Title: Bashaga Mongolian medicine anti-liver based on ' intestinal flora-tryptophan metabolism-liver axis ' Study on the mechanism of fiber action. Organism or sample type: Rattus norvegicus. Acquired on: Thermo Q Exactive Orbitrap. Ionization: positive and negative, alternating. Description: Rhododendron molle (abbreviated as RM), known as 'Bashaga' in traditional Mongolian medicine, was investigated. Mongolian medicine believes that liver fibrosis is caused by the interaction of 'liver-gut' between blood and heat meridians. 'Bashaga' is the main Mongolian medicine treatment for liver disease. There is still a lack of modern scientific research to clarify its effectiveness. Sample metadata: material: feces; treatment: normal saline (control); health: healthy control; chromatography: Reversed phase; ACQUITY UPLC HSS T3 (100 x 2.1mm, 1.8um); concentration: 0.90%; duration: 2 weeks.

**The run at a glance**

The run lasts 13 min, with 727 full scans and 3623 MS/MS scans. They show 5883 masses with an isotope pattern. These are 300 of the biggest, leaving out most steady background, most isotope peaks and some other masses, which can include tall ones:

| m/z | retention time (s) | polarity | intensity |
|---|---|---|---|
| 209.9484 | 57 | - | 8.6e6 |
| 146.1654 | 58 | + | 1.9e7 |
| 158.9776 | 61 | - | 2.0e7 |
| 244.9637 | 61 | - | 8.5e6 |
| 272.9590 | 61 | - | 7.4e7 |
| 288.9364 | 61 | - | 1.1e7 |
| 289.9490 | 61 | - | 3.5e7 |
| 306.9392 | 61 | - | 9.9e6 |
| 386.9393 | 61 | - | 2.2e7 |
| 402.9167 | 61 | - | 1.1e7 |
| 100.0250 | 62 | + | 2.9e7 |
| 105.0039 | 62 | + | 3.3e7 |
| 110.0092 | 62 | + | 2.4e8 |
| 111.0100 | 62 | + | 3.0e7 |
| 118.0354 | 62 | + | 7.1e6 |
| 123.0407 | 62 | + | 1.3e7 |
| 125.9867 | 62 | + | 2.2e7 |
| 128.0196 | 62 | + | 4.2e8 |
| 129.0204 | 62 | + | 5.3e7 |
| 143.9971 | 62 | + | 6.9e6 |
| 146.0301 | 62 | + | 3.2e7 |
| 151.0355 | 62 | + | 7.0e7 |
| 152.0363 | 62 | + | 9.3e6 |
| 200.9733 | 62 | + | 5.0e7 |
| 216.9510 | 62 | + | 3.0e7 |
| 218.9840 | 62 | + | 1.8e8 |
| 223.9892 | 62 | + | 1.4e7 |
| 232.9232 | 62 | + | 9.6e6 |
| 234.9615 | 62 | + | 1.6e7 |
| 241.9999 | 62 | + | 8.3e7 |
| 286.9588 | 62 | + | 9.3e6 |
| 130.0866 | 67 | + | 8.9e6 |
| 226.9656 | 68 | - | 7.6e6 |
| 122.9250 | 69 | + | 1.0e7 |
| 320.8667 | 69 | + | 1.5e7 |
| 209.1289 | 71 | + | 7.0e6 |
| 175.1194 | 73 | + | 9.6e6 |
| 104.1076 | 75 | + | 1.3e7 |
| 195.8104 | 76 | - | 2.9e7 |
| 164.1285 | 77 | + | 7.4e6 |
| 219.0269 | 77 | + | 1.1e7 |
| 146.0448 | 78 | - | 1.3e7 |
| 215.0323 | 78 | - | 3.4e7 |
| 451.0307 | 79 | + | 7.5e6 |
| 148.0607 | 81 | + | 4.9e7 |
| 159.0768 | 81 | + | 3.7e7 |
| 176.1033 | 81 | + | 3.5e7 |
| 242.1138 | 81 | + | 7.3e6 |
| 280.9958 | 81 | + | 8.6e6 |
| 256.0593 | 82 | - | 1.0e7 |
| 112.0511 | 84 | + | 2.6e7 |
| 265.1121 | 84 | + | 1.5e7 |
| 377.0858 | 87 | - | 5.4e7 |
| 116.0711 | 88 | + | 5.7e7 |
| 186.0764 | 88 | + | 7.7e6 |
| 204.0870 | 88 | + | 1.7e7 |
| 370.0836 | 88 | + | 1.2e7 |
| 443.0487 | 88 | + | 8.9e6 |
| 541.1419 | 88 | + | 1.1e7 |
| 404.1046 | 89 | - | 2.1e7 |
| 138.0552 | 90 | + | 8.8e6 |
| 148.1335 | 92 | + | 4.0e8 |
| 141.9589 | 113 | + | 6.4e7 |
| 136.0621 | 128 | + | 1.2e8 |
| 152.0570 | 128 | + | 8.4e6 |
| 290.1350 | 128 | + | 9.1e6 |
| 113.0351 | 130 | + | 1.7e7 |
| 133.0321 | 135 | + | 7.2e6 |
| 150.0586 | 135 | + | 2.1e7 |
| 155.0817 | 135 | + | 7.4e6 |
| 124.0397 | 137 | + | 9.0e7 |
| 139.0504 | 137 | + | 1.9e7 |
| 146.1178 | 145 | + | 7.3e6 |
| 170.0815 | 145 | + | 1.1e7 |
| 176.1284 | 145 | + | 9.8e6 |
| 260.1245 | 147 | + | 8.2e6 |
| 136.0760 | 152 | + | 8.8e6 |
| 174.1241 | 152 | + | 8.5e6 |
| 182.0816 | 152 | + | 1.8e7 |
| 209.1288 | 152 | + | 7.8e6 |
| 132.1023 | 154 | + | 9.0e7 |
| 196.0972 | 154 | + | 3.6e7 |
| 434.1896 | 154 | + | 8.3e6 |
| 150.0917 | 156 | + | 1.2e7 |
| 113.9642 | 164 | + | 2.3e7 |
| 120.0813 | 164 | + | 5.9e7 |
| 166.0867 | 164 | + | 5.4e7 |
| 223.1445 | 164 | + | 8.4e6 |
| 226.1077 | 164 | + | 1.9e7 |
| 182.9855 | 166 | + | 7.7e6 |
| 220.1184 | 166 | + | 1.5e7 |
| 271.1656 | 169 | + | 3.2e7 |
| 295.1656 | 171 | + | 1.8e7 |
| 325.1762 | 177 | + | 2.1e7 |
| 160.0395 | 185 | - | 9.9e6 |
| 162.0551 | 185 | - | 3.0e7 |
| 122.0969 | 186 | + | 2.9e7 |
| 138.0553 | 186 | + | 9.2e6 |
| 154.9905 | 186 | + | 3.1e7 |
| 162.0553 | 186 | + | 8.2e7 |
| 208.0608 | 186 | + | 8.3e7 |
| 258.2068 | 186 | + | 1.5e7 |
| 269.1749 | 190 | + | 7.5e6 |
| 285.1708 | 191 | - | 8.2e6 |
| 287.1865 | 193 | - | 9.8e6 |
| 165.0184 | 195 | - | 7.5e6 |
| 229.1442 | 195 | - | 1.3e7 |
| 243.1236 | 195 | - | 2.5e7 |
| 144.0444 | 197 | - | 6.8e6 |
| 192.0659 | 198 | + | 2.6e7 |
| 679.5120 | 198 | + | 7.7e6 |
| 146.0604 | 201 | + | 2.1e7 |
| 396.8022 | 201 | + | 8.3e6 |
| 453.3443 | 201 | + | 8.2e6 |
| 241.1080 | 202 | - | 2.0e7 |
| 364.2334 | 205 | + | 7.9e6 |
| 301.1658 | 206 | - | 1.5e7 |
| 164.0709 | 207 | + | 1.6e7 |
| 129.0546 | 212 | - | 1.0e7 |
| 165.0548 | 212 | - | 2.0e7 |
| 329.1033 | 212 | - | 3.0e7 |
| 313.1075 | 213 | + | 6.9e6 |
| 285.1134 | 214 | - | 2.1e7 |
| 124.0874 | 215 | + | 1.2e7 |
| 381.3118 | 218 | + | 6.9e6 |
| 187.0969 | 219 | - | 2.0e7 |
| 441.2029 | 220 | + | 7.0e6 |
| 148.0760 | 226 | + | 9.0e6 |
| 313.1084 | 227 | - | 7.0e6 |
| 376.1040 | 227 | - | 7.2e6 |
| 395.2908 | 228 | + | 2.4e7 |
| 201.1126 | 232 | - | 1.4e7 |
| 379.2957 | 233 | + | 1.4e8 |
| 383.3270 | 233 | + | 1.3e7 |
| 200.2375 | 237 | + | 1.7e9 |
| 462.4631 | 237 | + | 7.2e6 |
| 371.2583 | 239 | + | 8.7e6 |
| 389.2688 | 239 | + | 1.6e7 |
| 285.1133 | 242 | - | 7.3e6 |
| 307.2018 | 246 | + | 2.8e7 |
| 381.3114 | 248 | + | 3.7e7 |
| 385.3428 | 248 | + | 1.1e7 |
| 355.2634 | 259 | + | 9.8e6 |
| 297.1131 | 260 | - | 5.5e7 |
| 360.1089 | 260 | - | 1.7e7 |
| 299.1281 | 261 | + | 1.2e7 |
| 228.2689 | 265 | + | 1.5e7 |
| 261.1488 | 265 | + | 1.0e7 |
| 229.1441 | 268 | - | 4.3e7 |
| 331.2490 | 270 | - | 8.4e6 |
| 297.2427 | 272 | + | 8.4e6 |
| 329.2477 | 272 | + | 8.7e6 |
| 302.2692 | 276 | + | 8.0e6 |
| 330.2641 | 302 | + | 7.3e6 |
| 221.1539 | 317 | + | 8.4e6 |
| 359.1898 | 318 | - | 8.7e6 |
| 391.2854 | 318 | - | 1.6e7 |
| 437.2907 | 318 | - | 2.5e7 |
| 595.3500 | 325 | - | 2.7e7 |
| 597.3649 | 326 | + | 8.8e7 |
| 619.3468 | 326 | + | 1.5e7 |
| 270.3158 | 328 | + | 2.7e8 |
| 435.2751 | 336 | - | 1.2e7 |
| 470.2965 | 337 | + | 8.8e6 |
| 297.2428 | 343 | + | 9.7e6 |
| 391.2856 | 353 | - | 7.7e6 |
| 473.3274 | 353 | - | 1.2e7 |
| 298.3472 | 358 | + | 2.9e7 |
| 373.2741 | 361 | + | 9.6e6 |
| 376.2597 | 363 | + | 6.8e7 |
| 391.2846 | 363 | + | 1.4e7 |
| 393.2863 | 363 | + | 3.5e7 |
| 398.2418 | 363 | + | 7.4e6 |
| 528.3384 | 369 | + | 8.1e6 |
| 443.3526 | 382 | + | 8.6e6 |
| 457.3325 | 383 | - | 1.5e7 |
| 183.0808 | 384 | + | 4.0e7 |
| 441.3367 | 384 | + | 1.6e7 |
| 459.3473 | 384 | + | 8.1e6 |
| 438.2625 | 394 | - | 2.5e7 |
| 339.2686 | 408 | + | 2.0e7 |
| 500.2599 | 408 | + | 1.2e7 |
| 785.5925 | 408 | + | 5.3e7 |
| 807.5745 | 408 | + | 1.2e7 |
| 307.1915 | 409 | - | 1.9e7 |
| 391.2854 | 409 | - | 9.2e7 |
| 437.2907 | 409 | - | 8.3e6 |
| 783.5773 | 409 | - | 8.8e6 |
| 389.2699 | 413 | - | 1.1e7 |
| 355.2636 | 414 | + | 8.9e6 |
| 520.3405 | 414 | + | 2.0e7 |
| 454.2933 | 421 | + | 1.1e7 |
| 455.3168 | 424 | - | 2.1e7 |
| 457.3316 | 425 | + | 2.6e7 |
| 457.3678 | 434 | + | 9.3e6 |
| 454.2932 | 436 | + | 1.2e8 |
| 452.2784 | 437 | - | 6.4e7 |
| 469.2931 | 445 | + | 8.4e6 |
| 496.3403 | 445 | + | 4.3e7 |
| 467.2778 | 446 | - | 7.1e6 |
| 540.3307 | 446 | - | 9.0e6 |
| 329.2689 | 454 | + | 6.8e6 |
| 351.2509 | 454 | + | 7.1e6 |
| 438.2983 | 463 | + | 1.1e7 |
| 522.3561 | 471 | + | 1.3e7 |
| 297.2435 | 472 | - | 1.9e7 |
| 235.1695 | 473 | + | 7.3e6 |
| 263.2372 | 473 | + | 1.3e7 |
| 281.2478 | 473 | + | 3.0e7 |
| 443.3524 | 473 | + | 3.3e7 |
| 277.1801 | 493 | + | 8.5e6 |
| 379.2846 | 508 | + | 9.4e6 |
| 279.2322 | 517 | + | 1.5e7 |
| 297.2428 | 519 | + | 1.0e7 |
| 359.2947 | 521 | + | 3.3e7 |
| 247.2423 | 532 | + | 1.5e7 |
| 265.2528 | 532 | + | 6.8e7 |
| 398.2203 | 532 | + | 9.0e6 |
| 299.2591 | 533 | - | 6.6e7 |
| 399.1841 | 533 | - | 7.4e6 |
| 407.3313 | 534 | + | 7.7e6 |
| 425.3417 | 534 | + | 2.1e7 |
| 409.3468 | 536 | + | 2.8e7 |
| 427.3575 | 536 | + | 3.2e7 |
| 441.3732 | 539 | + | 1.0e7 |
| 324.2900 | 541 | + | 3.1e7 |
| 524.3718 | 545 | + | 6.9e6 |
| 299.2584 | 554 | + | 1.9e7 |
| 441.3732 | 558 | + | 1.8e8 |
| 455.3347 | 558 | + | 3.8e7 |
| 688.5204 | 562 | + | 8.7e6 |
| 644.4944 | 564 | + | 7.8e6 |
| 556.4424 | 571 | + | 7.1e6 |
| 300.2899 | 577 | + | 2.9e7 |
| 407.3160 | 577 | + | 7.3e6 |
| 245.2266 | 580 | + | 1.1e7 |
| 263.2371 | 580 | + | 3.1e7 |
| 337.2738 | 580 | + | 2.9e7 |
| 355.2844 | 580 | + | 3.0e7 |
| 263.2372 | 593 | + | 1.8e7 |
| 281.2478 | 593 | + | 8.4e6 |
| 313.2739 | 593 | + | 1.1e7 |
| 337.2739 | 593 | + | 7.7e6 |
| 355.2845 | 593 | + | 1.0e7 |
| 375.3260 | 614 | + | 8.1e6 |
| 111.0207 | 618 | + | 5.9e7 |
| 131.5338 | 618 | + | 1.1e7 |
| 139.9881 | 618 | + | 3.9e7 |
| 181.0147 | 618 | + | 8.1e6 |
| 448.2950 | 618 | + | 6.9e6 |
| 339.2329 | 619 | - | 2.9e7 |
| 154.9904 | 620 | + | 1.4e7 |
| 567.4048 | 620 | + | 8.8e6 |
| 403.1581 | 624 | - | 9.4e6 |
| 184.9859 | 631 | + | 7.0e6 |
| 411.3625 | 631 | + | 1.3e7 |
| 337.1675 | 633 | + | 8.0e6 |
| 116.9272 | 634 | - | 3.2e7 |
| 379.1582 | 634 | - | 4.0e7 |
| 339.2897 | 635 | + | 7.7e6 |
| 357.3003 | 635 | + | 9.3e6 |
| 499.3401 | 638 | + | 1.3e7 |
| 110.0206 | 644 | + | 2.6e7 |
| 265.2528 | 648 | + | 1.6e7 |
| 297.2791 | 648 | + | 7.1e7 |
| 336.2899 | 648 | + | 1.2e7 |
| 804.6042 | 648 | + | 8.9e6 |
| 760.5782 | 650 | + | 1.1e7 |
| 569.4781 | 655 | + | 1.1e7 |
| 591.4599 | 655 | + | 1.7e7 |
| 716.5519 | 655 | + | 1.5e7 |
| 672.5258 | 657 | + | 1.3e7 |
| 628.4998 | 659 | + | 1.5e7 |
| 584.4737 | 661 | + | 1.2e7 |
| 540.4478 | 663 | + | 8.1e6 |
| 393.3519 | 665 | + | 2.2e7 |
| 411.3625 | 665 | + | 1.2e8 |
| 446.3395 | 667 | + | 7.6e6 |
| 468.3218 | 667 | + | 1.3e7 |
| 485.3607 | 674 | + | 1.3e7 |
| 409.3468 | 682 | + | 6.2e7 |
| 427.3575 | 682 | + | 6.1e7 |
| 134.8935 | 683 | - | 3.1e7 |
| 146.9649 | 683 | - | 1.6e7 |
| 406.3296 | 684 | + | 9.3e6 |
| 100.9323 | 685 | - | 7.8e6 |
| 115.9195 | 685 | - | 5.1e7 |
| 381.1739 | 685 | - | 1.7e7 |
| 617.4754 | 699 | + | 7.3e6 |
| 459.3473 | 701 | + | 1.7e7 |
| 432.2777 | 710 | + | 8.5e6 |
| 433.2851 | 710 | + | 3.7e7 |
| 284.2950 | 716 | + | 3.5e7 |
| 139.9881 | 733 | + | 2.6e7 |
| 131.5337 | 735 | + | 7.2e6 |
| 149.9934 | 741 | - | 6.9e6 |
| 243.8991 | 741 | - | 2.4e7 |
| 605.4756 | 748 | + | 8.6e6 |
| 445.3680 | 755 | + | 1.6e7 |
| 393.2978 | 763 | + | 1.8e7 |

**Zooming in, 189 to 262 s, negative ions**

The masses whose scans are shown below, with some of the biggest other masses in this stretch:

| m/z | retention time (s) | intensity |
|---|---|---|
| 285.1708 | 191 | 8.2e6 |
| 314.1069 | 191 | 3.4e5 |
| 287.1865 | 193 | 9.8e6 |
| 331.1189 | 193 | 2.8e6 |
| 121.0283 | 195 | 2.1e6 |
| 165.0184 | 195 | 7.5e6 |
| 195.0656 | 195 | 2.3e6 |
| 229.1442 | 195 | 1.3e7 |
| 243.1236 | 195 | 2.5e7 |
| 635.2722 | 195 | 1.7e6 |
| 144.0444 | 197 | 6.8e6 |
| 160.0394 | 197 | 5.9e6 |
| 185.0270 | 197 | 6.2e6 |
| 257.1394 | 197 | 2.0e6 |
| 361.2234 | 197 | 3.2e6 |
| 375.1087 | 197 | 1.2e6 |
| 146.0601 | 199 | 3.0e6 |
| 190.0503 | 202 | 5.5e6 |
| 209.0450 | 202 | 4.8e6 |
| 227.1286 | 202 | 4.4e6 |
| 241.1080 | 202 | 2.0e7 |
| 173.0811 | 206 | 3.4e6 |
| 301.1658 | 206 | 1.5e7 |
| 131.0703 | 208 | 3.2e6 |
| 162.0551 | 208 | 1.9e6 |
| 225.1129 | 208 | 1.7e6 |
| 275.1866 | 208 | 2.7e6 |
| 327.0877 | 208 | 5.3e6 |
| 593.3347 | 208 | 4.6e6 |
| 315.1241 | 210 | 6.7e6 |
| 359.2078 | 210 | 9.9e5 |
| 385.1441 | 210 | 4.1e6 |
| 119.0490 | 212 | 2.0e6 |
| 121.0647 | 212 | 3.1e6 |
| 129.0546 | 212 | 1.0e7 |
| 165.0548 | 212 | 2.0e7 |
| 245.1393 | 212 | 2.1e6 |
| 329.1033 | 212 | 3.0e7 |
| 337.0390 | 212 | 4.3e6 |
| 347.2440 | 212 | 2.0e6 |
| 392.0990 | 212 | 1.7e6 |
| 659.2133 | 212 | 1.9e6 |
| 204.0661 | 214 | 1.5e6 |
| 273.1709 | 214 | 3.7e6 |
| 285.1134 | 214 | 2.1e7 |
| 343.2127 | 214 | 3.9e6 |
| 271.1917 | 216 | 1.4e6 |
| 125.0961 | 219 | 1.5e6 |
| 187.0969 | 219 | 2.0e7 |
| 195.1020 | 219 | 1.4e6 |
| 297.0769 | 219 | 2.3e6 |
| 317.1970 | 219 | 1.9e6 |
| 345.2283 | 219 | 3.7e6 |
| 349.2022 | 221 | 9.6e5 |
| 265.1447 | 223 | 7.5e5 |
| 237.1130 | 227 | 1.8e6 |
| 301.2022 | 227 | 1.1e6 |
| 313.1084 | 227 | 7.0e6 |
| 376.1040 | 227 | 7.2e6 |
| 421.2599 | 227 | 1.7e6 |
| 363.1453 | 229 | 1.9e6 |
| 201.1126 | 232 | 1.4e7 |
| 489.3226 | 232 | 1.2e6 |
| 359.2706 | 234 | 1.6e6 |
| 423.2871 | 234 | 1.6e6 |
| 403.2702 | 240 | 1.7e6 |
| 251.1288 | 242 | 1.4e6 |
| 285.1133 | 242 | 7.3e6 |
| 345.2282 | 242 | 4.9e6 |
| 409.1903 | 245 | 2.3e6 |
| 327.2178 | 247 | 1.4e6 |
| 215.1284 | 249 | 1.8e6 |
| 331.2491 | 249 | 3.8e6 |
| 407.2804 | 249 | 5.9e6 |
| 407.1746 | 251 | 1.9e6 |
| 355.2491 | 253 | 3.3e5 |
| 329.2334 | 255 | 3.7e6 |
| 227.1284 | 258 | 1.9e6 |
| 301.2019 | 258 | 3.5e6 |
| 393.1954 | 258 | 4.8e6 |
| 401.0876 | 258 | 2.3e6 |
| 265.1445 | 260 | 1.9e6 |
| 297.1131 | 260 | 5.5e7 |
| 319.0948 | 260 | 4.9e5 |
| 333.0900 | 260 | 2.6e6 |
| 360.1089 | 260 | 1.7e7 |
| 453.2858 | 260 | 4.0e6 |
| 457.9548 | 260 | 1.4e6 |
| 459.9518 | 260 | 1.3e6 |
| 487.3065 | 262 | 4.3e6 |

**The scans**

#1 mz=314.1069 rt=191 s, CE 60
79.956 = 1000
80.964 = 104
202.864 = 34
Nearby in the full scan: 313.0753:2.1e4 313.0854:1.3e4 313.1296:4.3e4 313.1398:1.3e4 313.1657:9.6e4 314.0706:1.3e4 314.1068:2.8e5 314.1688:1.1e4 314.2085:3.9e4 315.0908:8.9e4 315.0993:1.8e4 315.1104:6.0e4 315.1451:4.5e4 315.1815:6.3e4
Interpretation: Tentative composition C14H20NO5S-. A better scan would help confirm this.

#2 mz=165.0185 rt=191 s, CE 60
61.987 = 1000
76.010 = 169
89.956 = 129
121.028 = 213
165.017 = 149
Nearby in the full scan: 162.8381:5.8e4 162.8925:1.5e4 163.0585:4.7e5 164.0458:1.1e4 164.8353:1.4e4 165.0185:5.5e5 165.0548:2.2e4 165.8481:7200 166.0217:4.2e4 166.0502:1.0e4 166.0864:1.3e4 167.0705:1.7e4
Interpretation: Reads as inorganic or metal-containing ion. Confidence 0.65.

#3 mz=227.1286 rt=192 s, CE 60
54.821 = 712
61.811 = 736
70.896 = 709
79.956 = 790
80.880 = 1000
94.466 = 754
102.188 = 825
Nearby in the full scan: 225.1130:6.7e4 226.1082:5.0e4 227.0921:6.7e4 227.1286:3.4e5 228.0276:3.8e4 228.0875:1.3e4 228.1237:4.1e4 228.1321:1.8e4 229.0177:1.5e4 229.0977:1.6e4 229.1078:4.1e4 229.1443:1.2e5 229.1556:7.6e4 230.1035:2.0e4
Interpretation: Tentative composition C12H19O4-. Another ion of the same compound would help confirm this. Some main peaks are unassigned, so the spectrum may be mixed.

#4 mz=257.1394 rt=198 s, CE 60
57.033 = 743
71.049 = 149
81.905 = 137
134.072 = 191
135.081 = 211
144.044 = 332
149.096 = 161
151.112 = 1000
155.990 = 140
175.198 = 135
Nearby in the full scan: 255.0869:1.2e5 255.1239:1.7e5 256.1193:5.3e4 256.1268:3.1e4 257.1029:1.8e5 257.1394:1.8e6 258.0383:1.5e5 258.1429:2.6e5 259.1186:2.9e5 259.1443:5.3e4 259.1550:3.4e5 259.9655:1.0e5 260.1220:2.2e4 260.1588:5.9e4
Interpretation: Tentative composition C13H21O5-.

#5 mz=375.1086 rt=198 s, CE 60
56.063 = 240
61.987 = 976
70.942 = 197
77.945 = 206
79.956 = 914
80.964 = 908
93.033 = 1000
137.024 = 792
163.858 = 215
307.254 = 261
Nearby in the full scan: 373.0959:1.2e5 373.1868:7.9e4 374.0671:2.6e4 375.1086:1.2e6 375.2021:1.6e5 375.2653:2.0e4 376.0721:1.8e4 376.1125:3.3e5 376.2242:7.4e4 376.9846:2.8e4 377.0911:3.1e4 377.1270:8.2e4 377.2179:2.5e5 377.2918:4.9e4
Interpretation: Tentative composition C19H19O8-. Another ion of the same compound would help confirm this. Some main peaks are unassigned, so the spectrum may be mixed.

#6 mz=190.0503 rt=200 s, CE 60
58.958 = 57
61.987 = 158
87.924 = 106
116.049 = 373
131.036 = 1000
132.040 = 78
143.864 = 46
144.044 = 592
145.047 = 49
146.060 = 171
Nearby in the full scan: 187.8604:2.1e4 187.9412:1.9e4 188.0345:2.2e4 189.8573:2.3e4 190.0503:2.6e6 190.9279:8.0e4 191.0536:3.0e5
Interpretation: Composition C10H8NO3-; not identified further.

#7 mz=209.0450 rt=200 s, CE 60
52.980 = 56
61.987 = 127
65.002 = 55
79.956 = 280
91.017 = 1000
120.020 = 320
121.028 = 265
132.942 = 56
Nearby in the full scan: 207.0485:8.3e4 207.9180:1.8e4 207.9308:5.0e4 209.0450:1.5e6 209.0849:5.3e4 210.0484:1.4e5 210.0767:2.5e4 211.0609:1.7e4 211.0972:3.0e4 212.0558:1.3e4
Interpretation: Tentative composition C10H9O5-.

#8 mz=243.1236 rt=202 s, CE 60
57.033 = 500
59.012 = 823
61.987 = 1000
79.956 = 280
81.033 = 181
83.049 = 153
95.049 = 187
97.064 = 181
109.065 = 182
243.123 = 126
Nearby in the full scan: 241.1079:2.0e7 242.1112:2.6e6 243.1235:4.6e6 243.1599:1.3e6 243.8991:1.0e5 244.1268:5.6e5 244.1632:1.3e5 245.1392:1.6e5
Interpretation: Tentative composition C12H19O5-. A better scan would help confirm this. Some main peaks are unassigned, so the spectrum may be mixed.

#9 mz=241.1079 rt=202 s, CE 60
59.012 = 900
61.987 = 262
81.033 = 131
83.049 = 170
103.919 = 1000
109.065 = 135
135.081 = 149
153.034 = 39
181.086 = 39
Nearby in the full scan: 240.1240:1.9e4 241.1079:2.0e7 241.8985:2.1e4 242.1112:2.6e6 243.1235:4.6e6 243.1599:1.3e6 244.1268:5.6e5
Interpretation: Reads as inorganic or metal-containing ion. A better scan would help confirm this. Confidence 0.78.

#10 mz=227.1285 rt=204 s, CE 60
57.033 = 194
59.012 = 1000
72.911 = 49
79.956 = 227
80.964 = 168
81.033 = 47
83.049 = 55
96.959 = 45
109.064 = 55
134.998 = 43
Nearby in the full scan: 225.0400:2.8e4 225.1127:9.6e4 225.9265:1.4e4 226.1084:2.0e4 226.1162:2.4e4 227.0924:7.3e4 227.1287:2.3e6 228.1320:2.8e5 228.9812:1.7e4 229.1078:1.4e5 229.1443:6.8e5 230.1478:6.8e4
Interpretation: Tentative composition C12H19O4-.

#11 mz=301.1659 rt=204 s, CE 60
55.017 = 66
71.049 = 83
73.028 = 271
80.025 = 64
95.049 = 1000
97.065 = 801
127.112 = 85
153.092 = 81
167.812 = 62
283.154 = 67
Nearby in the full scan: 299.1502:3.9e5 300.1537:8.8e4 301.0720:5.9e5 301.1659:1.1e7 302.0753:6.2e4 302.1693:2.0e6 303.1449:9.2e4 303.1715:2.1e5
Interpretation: Ion C15H25O6-, likely [M-H]- of C15H26O6; structure open.

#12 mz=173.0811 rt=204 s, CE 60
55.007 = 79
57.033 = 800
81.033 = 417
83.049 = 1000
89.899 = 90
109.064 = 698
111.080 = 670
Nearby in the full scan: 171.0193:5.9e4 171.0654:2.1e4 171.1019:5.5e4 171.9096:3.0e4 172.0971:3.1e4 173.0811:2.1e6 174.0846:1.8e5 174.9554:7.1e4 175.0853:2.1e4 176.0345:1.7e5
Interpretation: Ion C8H13O4-, likely [M-H]- of C8H14O4; structure open.

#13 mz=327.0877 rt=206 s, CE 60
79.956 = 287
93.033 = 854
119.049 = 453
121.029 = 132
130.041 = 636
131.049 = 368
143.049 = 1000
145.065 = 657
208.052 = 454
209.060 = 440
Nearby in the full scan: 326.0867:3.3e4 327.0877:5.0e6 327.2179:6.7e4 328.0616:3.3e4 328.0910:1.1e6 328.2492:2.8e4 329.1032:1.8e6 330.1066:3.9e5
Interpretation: Ion C18H15O6-, likely [M-H]- of C18H16O6; structure open.

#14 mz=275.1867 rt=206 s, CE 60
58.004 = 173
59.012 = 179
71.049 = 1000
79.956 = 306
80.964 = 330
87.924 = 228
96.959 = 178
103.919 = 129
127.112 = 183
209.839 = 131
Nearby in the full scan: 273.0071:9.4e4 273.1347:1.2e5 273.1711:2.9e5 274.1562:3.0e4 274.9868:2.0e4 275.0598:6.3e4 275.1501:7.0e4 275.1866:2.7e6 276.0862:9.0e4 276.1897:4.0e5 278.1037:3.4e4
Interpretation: Tentative composition C14H27O5-. A better scan would help confirm this. Some main peaks are unassigned, so the spectrum may be mixed.

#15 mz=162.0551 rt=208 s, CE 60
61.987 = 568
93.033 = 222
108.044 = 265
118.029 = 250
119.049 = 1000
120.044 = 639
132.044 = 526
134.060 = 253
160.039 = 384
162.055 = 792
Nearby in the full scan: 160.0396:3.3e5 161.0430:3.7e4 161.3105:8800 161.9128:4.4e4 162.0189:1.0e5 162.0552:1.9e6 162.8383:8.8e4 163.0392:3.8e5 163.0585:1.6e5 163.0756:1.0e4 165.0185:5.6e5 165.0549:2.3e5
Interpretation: Precursor loses CO to 134.060, CH2O to 132.044, C2H2O to 120.044, HNCO to 119.049.

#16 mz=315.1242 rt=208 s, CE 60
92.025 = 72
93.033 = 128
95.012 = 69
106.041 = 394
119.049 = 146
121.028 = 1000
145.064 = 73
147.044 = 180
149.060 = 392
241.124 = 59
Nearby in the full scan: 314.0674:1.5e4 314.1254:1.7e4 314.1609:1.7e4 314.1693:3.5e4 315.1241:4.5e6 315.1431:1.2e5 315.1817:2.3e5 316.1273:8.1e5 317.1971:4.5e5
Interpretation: Tentative composition C18H19O5-.

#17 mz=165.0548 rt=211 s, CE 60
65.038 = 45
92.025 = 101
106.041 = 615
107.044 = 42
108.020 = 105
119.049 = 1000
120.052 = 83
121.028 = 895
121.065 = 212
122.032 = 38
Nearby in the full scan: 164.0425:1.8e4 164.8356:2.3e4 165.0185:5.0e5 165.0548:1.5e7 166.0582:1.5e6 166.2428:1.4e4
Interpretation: Composition C9H9O3-; not identified further.

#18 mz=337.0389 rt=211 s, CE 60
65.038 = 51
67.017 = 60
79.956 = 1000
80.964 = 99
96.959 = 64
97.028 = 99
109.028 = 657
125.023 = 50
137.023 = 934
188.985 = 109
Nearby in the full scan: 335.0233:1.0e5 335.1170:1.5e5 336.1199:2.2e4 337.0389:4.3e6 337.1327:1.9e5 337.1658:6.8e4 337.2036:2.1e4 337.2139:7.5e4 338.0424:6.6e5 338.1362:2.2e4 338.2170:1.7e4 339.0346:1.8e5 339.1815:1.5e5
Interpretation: Ion C15H13O7S-, likely [M-H]- of C15H14O7S; structure open.

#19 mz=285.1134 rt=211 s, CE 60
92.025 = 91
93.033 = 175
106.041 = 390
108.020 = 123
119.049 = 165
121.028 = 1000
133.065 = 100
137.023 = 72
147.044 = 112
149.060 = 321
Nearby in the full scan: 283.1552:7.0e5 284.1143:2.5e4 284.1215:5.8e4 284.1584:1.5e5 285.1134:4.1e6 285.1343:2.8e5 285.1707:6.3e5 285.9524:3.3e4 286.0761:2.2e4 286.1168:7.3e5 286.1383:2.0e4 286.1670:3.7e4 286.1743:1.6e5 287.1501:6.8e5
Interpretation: Tentative composition C17H17O4-.

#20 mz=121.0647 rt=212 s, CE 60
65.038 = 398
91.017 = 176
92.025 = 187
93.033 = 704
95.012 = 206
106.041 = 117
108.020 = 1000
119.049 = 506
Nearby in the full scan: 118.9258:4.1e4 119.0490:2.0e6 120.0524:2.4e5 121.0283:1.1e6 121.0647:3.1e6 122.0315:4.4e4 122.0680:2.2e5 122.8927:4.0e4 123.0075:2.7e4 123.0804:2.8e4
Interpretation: Precursor loses C2H4 to 93.033. By mass alone: 106.041 C5H4N3-.

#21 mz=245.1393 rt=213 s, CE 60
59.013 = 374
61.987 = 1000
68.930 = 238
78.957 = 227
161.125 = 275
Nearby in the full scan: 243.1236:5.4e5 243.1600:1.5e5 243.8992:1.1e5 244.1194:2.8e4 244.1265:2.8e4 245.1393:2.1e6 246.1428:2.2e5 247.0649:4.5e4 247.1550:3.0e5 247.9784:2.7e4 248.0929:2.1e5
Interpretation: Tentative composition C12H21O5-. Some main peaks are unassigned, so the spectrum may be mixed.

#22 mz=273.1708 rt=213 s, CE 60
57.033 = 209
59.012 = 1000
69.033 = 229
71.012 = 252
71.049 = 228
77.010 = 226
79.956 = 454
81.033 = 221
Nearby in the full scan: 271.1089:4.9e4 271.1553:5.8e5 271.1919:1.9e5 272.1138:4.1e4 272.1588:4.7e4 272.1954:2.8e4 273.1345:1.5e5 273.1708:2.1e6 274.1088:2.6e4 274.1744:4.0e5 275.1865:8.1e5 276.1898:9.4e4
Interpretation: Tentative composition C14H25O5-. A better scan would help confirm this. Some main peaks are unassigned, so the spectrum may be mixed.

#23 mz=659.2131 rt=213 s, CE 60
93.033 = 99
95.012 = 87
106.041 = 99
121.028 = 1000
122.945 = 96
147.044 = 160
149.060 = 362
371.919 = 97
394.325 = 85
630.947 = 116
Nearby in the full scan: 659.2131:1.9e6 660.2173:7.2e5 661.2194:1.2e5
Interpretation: Tentative composition C36H35O12-. A better scan would help confirm this.

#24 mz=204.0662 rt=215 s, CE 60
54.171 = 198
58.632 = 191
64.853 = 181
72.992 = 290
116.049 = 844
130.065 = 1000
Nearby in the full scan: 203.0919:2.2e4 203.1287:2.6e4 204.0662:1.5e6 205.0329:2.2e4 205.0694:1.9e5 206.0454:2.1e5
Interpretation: Tentative composition C11H10NO3-. A better scan would help confirm this.

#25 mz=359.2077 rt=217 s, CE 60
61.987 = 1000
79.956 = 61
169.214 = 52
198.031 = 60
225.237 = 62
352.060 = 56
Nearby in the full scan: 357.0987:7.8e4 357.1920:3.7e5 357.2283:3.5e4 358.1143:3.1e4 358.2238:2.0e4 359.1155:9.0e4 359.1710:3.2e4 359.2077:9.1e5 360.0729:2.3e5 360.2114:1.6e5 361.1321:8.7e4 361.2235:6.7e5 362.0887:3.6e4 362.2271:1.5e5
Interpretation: Tentative composition C18H31O7-. Some main peaks are unassigned, so the spectrum may be mixed.

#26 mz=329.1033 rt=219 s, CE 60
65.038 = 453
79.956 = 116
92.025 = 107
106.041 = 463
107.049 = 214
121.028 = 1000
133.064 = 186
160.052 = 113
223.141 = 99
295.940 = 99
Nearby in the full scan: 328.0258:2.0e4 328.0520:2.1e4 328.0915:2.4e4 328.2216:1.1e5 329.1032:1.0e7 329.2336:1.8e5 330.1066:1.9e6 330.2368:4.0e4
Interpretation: Tentative composition C18H17O6-.

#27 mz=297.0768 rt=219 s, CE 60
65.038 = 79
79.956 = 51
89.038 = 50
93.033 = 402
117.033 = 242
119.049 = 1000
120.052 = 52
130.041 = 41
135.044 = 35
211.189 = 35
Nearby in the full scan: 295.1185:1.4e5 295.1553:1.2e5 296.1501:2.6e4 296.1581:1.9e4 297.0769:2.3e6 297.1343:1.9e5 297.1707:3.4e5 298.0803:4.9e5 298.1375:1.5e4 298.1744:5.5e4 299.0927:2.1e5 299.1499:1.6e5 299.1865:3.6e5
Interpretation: Tentative composition C17H13O5-. Another ion of the same compound would help confirm this.

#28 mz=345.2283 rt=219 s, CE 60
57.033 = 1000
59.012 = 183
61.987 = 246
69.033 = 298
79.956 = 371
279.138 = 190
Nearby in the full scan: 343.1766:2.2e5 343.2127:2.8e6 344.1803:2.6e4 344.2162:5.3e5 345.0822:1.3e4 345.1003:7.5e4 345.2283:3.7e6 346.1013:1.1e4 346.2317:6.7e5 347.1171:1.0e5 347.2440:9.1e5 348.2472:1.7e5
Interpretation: Tentative composition C18H33O6-. A better scan would help confirm this. Some main peaks are unassigned, so the spectrum may be mixed.

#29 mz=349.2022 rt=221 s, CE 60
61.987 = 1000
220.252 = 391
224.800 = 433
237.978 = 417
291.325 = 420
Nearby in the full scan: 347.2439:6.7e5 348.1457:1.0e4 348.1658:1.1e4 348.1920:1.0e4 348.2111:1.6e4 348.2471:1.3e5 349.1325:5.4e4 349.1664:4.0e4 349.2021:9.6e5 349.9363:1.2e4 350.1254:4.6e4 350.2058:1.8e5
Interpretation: Tentative composition C20H29O5-. Some main peaks are unassigned, so the spectrum may be mixed.

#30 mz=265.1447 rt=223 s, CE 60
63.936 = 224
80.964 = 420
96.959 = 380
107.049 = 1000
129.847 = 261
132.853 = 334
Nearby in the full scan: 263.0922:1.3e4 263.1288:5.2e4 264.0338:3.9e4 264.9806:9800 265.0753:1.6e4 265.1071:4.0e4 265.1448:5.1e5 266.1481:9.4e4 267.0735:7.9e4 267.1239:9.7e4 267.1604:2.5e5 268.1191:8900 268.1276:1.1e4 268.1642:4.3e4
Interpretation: Tentative composition C15H21O4-. Some main peaks are unassigned, so the spectrum may be mixed.

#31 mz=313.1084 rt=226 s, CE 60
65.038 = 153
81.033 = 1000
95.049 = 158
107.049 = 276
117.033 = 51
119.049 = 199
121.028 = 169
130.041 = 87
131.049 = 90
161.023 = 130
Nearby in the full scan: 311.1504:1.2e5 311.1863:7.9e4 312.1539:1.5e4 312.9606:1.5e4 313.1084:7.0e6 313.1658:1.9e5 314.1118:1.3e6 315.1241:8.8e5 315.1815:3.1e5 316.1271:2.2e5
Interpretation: Composition C18H17O5-; not identified further.

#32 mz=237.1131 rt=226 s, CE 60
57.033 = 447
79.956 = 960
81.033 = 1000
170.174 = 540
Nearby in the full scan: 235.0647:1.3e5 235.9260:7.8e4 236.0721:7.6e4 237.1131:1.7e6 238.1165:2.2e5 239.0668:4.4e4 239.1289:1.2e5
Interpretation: Tentative composition C13H17O4-. Some main peaks are unassigned, so the spectrum may be mixed.

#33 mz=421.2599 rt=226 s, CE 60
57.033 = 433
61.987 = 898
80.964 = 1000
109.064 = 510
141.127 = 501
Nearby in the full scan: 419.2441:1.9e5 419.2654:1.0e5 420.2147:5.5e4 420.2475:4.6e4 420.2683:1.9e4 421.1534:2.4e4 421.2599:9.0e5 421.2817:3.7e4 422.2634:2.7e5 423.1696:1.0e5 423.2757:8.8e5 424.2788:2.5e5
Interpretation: Tentative composition C24H37O6-. A better scan would help confirm this. Some main peaks are unassigned, so the spectrum may be mixed.

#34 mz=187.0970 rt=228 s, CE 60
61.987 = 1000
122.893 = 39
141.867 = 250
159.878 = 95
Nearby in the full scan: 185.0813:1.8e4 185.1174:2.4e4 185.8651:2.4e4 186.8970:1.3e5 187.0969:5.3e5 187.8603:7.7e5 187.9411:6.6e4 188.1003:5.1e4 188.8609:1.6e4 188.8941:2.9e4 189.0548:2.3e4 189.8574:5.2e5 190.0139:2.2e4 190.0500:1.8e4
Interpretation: Tentative composition C9H15O4-. A better scan would help confirm this. Some main peaks are unassigned, so the spectrum may be mixed. The spectrum may be mixed.

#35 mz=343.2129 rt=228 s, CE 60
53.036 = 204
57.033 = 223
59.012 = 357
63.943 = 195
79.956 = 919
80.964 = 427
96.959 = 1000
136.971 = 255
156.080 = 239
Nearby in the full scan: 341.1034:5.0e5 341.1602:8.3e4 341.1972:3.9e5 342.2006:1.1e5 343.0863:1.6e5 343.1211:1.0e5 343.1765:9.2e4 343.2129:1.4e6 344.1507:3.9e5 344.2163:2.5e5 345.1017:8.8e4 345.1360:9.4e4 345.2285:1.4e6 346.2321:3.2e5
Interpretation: Tentative composition C18H31O6-. Some main peaks are unassigned, so the spectrum may be mixed.

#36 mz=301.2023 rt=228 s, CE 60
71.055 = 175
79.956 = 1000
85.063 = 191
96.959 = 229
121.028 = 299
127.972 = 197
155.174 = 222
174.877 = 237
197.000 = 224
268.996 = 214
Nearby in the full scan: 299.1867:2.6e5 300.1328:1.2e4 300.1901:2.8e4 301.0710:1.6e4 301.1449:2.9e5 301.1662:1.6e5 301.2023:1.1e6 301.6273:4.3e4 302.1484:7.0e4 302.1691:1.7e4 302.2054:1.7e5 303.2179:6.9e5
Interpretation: Tentative composition C16H29O5-. Some main peaks are unassigned, so the spectrum may be mixed.

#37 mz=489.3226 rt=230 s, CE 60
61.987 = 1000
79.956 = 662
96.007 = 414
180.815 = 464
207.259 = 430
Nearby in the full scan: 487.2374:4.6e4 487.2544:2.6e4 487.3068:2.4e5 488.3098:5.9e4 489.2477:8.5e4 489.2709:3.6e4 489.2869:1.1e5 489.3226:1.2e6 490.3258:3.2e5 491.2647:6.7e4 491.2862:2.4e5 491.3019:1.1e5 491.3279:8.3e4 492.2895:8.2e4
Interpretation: Tentative composition C29H45O6-. Some main peaks are unassigned, so the spectrum may be mixed.

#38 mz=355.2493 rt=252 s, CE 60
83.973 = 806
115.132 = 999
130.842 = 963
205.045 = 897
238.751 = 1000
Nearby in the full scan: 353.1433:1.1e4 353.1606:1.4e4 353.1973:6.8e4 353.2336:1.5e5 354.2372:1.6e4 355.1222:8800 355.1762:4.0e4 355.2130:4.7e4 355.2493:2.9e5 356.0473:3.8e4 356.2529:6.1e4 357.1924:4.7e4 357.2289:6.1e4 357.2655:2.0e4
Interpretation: Composition C20H35O5-; not identified further. Some main peaks are unassigned, so the spectrum may be mixed.

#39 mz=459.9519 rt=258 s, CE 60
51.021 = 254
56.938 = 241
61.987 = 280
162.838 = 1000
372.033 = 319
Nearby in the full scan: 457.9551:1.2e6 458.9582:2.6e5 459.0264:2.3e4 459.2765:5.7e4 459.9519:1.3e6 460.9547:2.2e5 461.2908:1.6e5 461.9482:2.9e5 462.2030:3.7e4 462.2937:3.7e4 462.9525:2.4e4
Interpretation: Reads as inorganic or metal-containing ion. Confidence 0.65.

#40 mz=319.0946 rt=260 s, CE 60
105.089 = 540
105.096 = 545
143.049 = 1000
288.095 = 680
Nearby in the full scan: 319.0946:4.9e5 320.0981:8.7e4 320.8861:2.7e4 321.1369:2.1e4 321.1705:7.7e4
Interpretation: Tentative composition C18H16NaO4-. Another ion of the same compound would help confirm this. Some main peaks are unassigned, so the spectrum may be mixed.

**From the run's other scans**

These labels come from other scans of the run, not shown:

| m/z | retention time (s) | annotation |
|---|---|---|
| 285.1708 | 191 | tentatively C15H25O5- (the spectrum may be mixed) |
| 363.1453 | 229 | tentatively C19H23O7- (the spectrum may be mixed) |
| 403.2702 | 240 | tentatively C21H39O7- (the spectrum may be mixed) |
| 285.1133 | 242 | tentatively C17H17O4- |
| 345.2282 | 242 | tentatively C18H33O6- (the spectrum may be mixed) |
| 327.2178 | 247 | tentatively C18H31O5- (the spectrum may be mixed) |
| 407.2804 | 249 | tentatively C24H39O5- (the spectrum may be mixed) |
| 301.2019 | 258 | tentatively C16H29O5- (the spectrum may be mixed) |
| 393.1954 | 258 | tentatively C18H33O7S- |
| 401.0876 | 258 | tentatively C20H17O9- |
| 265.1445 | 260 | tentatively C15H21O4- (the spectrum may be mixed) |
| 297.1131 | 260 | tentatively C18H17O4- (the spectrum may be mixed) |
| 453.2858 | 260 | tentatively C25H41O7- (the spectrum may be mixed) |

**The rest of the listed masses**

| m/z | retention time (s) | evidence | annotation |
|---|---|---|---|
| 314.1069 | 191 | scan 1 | tentatively C14H20NO5S- |
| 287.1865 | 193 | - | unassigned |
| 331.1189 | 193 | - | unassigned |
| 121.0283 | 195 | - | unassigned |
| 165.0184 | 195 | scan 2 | probably an inorganic or metal-containing ion |
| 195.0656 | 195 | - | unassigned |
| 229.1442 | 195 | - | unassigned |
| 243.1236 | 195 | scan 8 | tentatively C12H19O5- (the spectrum may be mixed) |
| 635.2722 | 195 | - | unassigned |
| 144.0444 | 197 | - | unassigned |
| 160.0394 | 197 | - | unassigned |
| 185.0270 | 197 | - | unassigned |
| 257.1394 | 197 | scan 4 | tentatively C13H21O5- |
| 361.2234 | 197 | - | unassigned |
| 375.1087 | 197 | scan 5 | tentatively C19H19O8- (the spectrum may be mixed) |
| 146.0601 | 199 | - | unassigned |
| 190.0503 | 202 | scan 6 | probably C10H8NO3- |
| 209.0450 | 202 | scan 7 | tentatively C10H9O5- |
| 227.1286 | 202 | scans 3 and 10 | tentatively C12H19O4- (the spectrum may be mixed) |
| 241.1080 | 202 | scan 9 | probably an inorganic or metal-containing ion |
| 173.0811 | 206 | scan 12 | probably C8H14O4 [M-H]- |
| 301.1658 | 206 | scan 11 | probably C15H26O6 [M-H]- |
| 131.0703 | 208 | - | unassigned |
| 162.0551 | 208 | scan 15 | unassigned |
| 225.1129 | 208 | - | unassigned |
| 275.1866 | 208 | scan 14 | tentatively C14H27O5- (the spectrum may be mixed) |
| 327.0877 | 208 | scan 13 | probably C18H16O6 [M-H]- |
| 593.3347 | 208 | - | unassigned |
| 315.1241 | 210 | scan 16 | tentatively C18H19O5- |
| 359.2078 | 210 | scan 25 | tentatively C18H31O7- (the spectrum may be mixed) |
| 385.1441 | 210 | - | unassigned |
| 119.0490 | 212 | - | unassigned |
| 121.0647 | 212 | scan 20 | unassigned |
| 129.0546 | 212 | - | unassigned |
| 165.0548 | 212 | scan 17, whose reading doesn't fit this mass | unassigned |
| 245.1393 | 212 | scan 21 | tentatively C12H21O5- (the spectrum may be mixed) |
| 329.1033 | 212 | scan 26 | tentatively C18H17O6-, which with 392.0990 and 659.2133 fits [M-H]- of C18H18O6 |
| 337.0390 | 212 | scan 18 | probably C15H14O7S [M-H]- |
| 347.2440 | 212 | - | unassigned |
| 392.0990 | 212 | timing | probably [M+NO3]- of the molecule that gives 329.1033 (tentatively C18H18O6) |
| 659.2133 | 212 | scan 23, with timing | probably [2M-H]- of the molecule that gives 329.1033 (tentatively C18H18O6) |
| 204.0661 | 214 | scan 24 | tentatively C11H10NO3- |
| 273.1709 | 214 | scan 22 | tentatively C14H25O5- (the spectrum may be mixed) |
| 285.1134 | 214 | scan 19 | tentatively C17H17O4- |
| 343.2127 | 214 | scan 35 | tentatively C18H31O6- (the spectrum may be mixed) |
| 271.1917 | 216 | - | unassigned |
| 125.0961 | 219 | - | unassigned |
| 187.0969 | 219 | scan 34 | tentatively C9H15O4- (the spectrum may be mixed) |
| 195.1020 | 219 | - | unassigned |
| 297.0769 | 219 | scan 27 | tentatively C17H13O5- |
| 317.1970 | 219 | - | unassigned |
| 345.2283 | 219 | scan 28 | tentatively C18H33O6- (the spectrum may be mixed) |
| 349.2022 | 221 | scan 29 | tentatively C20H29O5- (the spectrum may be mixed) |
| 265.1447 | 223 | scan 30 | tentatively C15H21O4- (the spectrum may be mixed) |
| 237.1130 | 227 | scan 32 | tentatively C13H17O4- (the spectrum may be mixed) |
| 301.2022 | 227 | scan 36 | tentatively C16H29O5- (the spectrum may be mixed) |
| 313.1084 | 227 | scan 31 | probably C18H17O5- |
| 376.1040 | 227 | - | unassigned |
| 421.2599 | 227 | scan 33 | tentatively C24H37O6- (the spectrum may be mixed) |
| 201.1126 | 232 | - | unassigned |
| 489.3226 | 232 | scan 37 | tentatively C29H45O6- (the spectrum may be mixed) |
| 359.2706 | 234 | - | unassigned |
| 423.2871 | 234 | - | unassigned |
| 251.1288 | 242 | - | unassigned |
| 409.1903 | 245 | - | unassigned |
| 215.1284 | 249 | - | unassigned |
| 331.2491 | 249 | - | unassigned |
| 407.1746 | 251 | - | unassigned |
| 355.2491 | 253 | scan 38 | probably C20H35O5- (the spectrum may be mixed) |
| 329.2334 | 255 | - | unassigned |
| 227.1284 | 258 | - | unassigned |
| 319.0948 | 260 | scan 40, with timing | probably [M+Na-2H]- of the molecule that gives 297.1131 (tentatively C18H18O4) |
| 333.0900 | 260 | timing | probably [M+Cl]- of the molecule that gives 297.1131 (tentatively C18H18O4) |
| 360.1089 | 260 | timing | probably [M+NO3]- of the molecule that gives 297.1131 (tentatively C18H18O4) |
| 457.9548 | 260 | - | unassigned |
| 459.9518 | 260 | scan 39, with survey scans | probably an isotope peak of 457.9548 |
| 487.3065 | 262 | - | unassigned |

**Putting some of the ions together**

- At 212 s, 3 masses probably come from one molecule, C18H18O6: 329.1033 [M-H]-, 392.0990 [M+NO3]- and 659.2133 [2M-H]-.
- At 260 s, 4 masses probably come from one molecule, C18H18O4: 297.1131 [M-H]-, 333.0900 [M+Cl]-, 360.1089 [M+NO3]- and 319.0948 [M+Na-2H]-.